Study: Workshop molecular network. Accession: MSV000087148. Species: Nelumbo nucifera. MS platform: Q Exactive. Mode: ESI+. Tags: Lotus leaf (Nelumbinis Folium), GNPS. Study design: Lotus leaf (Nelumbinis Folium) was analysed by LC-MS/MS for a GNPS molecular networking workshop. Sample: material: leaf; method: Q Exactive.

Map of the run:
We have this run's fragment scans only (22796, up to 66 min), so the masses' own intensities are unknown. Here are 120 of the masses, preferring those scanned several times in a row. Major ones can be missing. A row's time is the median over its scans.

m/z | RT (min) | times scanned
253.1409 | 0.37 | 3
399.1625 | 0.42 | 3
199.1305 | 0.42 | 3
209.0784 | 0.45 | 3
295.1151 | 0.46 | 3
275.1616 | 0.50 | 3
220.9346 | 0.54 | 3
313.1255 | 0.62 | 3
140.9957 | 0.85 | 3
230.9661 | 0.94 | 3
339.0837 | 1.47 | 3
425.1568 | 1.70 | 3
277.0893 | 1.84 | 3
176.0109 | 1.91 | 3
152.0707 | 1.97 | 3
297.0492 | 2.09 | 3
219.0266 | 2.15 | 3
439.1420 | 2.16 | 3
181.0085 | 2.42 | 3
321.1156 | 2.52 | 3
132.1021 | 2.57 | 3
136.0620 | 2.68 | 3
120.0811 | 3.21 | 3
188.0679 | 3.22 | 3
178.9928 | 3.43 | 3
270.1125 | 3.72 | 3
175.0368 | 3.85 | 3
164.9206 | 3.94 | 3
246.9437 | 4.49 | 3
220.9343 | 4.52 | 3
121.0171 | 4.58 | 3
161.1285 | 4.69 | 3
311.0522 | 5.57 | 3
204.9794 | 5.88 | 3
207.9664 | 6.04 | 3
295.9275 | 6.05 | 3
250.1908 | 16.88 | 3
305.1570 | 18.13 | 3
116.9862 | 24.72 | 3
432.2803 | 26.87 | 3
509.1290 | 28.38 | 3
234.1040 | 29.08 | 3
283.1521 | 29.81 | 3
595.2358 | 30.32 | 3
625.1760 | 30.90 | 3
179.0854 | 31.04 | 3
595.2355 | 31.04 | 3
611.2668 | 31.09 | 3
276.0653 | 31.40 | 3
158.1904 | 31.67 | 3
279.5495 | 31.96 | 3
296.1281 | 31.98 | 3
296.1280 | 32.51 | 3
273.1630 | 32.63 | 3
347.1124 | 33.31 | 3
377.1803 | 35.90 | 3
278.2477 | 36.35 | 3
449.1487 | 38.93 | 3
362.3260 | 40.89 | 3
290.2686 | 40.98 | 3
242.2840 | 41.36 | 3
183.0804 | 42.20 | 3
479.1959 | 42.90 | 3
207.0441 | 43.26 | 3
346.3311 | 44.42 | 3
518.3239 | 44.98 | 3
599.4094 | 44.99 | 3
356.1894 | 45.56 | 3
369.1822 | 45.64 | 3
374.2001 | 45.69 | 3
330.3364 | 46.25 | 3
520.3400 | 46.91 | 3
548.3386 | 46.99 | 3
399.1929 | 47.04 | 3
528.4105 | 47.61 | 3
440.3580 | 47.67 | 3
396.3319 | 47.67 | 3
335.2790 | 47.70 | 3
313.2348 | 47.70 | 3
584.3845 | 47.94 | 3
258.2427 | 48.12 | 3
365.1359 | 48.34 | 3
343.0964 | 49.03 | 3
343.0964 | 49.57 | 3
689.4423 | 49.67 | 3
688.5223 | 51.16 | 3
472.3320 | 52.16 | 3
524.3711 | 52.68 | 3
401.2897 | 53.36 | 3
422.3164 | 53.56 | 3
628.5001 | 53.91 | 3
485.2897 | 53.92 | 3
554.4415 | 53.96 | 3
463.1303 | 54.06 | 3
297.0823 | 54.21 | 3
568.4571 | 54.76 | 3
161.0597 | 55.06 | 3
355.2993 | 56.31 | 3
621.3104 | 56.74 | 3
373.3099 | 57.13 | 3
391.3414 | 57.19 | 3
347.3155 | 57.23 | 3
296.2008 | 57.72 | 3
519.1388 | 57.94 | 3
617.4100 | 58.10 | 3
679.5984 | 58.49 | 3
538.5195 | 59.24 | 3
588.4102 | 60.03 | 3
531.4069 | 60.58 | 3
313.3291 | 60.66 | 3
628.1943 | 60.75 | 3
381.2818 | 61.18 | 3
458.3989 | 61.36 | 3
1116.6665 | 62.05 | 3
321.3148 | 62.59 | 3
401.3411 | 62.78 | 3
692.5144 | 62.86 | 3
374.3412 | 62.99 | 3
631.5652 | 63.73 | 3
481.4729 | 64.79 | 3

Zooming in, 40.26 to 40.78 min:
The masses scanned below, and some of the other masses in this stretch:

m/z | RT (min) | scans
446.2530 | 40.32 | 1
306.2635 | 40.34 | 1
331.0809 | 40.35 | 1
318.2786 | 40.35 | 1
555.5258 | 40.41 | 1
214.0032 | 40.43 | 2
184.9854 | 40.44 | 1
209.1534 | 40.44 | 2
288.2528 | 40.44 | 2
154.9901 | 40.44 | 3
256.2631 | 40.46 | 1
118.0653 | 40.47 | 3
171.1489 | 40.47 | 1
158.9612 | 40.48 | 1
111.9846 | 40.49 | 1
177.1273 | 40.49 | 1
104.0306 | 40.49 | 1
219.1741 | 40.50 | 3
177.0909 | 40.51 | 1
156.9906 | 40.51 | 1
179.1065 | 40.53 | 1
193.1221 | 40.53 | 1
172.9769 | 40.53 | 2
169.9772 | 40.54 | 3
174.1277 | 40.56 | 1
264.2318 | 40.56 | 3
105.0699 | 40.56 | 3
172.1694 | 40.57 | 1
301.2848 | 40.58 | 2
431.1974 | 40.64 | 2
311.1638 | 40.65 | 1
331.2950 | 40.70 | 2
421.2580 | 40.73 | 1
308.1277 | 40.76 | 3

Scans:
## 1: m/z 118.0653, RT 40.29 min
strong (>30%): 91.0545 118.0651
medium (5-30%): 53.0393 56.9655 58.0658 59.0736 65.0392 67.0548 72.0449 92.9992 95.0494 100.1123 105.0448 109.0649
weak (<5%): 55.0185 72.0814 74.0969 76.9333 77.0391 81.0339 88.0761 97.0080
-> Ion formula C8H8N+; adduct and structure open. (p = 0.90).
Assigned peaks:
m/z 118.0651 C8H8N+ precursor
m/z 91.0545 C7H7+
m/z 65.0392 C5H5+
m/z 53.0393 C4H5+

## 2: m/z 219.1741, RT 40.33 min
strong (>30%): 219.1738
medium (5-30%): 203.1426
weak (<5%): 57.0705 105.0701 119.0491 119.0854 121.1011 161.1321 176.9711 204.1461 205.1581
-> Ion C15H23O+, likely [M+H]+ of C15H22O; structure open. (p = 0.92).
Candidates for C15H22O [M+H]+, with the chance of each:
3,5-Di-tert-butylbenzaldehyde, CC(C)(C)c1cc(C=O)cc(C(C)(C)C)c1 0.16
other 0.84
Assigned peaks:
m/z 219.1738 C15H23O+ precursor
m/z 205.1581 C14H21O+
m/z 203.1426 C14H19O+
m/z 161.1321 C12H17+
m/z 121.1011 C9H13+
m/z 119.0854 C9H11+
m/z 119.0491 C8H7O+
m/z 105.0701 C8H9+
m/z 57.0705 C4H9+

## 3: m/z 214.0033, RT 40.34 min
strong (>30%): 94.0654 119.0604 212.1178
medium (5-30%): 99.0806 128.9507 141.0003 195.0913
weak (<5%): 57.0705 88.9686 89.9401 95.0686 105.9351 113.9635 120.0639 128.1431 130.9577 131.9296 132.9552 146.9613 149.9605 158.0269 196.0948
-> Unknown.

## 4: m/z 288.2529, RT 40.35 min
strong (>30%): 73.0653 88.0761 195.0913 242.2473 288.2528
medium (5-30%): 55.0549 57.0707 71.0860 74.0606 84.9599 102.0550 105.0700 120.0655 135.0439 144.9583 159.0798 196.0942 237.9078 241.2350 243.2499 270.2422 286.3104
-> Ion C16H34NO3+, likely [M+H]+ of C16H33NO3; structure open. (p = 0.80). Class: Carboxylic acids and derivatives.
Candidates for C16H33NO3 [M+H]+, with the chance of each:
2-(dodecylamino)-4-hydroxybutanoic acid, CCCCCCCCCCCCNC(CCO)C(=O)O 0.29
other 0.71
Assigned peaks:
m/z 288.2528 C16H34NO3+ precursor
m/z 270.2422 C16H32NO2+
m/z 242.2473 C15H32NO+
m/z 120.0655 C4H10NO3+
m/z 105.0700 C8H9+
m/z 102.0550 C4H8NO2+
m/z 88.0761 C4H10NO+
m/z 74.0606 C3H8NO+
m/z 73.0653 C4H9O+
m/z 71.0860 C5H11+
m/z 57.0707 C4H9+
m/z 55.0549 C4H7+

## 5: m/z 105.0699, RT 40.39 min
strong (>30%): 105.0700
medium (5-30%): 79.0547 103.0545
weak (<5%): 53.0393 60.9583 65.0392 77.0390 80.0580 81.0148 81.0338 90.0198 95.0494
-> Ion formula C8H9+; adduct and structure open. Possibly formed in the source. (p = 1.00).
Assigned peaks:
m/z 105.0700 C8H9+ precursor
m/z 79.0547 C6H7+
m/z 53.0393 C4H5+

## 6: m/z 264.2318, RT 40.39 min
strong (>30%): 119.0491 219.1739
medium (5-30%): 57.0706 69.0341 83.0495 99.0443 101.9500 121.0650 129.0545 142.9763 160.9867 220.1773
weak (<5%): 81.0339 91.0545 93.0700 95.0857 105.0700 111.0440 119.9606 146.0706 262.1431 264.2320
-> Ion formula C17H30NO+; adduct and structure open. (p = 0.97).
Assigned peaks:
m/z 264.2320 C17H30NO+ precursor
m/z 219.1739 C15H23O+
m/z 121.0650 C8H9O+
m/z 119.0491 C8H7O+
m/z 91.0545 C7H7+
m/z 83.0495 C5H7O+
m/z 81.0339 C5H5O+
m/z 69.0341 C4H5O+
m/z 57.0706 C4H9+

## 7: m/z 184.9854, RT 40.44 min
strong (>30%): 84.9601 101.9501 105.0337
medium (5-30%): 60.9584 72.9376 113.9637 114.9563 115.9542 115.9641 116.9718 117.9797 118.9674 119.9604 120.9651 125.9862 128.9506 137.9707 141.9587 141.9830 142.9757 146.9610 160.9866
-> Likely inorganic or metal-containing ion. (p = 0.80)

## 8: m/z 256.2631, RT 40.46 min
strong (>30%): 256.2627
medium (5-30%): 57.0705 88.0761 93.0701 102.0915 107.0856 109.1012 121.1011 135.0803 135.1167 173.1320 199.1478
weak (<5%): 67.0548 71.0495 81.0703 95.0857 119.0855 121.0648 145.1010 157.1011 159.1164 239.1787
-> Ion formula probably C16H34NO+. (p = 0.69).
Assigned peaks:
m/z 256.2627 C16H34NO+ precursor
m/z 135.1167 C10H15+
m/z 121.1011 C9H13+
m/z 109.1012 C8H13+
m/z 107.0856 C8H11+
m/z 102.0915 C5H12NO+
m/z 95.0857 C7H11+
m/z 93.0701 C7H9+
m/z 88.0761 C4H10NO+
m/z 81.0703 C6H9+
m/z 71.0495 C4H7O+
m/z 67.0548 C5H7+
m/z 57.0705 C4H9+

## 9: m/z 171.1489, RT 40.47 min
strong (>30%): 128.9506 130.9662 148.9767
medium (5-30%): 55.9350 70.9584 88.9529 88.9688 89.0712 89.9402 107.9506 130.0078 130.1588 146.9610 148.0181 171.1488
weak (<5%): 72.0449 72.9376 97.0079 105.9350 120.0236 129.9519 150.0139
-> Ion formula probably C9H19N2O+. The call may need more than this one scan. Some main peaks are unassigned, so the spectrum may be mixed.

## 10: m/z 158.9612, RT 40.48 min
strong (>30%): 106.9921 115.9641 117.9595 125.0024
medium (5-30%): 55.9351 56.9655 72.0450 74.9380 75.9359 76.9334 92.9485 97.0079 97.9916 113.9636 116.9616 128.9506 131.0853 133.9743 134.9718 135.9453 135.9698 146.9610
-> Likely inorganic or metal-containing ion. (p = 0.80)

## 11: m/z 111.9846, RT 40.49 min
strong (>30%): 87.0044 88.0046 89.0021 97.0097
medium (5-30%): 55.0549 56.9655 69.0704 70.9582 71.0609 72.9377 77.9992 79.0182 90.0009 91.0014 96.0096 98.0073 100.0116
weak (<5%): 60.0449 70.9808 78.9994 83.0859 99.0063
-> Not annotated.

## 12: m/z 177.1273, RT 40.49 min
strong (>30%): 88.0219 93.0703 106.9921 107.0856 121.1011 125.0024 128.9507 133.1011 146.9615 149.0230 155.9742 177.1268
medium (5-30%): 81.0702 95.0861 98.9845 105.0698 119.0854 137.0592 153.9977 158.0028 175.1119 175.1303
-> Ion formula C12H17O+; adduct and structure open. Some main peaks are unassigned, so the spectrum may be mixed.

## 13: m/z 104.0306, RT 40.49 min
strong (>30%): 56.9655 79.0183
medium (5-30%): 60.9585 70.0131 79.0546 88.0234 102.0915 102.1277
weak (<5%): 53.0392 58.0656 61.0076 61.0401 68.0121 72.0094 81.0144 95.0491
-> No confident match or formula.

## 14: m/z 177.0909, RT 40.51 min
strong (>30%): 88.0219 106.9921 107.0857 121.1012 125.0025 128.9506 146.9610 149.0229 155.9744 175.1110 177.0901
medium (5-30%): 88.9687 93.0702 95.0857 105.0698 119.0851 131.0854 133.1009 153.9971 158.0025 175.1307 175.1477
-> Ion formula probably C11H13O2+. Some main peaks are unassigned, so the spectrum may be mixed.

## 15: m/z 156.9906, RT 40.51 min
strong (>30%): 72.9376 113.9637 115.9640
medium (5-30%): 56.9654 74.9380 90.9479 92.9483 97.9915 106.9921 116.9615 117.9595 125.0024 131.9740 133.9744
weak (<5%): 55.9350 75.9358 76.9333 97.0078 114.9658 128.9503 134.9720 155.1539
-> Likely inorganic or metal-containing ion. (p = 0.80)

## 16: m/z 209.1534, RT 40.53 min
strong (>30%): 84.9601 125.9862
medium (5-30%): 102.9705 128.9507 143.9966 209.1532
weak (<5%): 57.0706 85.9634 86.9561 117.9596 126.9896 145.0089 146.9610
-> Ion formula probably C13H21O2+. The call may need more than this one scan. Some main peaks are unassigned, so the spectrum may be mixed.

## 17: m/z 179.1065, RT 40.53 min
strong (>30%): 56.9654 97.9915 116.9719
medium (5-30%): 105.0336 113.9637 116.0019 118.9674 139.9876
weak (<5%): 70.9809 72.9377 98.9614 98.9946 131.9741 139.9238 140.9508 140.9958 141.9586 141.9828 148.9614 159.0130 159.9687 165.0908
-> Ion C11H15O2+, likely [M+H]+ of C11H14O2; structure open. Some main peaks are unassigned, so the spectrum may be mixed.

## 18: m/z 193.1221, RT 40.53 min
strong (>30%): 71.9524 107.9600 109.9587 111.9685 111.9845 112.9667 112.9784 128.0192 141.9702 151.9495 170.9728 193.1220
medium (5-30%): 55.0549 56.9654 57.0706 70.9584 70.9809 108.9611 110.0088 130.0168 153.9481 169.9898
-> Ion formula probably C12H17O2+. Some main peaks are unassigned, so the spectrum may be mixed.

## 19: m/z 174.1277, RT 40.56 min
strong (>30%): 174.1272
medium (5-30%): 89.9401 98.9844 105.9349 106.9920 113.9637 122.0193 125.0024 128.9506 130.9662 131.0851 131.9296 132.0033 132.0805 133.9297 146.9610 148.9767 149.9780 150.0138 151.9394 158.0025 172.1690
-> Ion formula probably C12H16N+. The call may need more than this one scan.

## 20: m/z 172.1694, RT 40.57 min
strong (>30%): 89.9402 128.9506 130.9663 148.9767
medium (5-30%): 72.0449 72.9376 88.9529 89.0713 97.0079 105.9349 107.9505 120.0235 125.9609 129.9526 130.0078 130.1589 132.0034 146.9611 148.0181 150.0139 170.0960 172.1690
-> Ion formula probably C10H22NO+. Some main peaks are unassigned, so the spectrum may be mixed.

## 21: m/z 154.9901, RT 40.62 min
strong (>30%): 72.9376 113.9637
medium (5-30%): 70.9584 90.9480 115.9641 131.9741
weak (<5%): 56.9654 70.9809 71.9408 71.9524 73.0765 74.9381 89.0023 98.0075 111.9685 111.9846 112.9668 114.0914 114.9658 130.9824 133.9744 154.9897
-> Likely inorganic or metal-containing ion. (p = 0.80)

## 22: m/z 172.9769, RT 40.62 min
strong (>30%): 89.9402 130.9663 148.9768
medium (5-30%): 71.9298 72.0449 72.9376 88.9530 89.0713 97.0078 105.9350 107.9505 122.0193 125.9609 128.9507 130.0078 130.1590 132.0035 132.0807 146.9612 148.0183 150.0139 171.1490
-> Likely inorganic or metal-containing ion. (p = 0.80)

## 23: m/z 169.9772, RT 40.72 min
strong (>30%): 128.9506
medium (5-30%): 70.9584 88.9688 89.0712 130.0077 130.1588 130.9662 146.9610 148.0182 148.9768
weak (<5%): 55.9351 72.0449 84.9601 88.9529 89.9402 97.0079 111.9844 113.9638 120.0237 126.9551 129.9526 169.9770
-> Likely inorganic or metal-containing ion. (p = 0.80)

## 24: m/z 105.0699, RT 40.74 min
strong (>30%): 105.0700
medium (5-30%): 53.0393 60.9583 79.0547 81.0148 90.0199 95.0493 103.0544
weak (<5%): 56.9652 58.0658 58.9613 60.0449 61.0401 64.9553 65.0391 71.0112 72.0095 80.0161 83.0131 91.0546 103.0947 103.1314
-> Ion formula C8H9+; adduct and structure open.

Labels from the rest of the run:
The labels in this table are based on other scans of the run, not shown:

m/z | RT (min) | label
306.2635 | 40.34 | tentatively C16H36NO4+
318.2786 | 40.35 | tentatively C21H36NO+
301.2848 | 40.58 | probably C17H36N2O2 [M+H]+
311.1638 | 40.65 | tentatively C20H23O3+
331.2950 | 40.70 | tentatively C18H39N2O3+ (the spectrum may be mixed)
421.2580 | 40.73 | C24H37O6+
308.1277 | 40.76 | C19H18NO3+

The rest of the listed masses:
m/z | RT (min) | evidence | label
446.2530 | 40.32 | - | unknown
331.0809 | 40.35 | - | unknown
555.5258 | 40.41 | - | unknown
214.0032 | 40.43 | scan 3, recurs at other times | unknown (perhaps background, or a peak's tail)
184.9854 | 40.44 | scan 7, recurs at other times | probably an inorganic or metal-containing ion (perhaps background, or a peak's tail)
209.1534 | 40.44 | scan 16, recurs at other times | tentatively C13H21O2+ (the spectrum may be mixed) (perhaps background, or a peak's tail)
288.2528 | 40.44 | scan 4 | probably C16H33NO3 [M+H]+
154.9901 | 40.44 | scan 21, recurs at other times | probably an inorganic or metal-containing ion (perhaps background, or a peak's tail)
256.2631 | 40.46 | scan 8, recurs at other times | tentatively C16H34NO+ (perhaps background, or a peak's tail)
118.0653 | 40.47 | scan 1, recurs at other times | C8H8N+ (perhaps background, or a peak's tail)
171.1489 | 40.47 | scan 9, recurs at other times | tentatively C9H19N2O+ (the spectrum may be mixed) (perhaps background, or a peak's tail)
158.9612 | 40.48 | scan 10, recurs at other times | probably an inorganic or metal-containing ion (perhaps background, or a peak's tail)
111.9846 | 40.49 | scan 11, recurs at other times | unknown (perhaps background, or a peak's tail)
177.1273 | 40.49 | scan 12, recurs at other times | probably C12H17O+ (the spectrum may be mixed) (perhaps background, or a peak's tail)
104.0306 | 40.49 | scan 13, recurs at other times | unknown (perhaps background, or a peak's tail)
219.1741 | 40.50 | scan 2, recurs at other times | probably C15H22O [M+H]+ (perhaps background, or a peak's tail)
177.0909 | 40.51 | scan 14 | tentatively C11H13O2+ (the spectrum may be mixed)
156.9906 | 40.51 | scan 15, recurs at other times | probably an inorganic or metal-containing ion (perhaps background, or a peak's tail)
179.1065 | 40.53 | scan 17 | probably C11H14O2 [M+H]+ (the spectrum may be mixed)
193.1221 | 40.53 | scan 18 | tentatively C12H17O2+ (the spectrum may be mixed)
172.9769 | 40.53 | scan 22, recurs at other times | probably an inorganic or metal-containing ion (perhaps background, or a peak's tail)
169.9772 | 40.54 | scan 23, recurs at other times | probably an inorganic or metal-containing ion (perhaps background, or a peak's tail)
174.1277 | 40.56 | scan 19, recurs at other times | tentatively C12H16N+ (perhaps background, or a peak's tail)
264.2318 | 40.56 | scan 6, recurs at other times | C17H30NO+ (perhaps background, or a peak's tail)
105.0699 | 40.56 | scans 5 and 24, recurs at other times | C8H9+ (perhaps background, or a peak's tail)
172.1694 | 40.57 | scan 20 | tentatively C10H22NO+ (the spectrum may be mixed)
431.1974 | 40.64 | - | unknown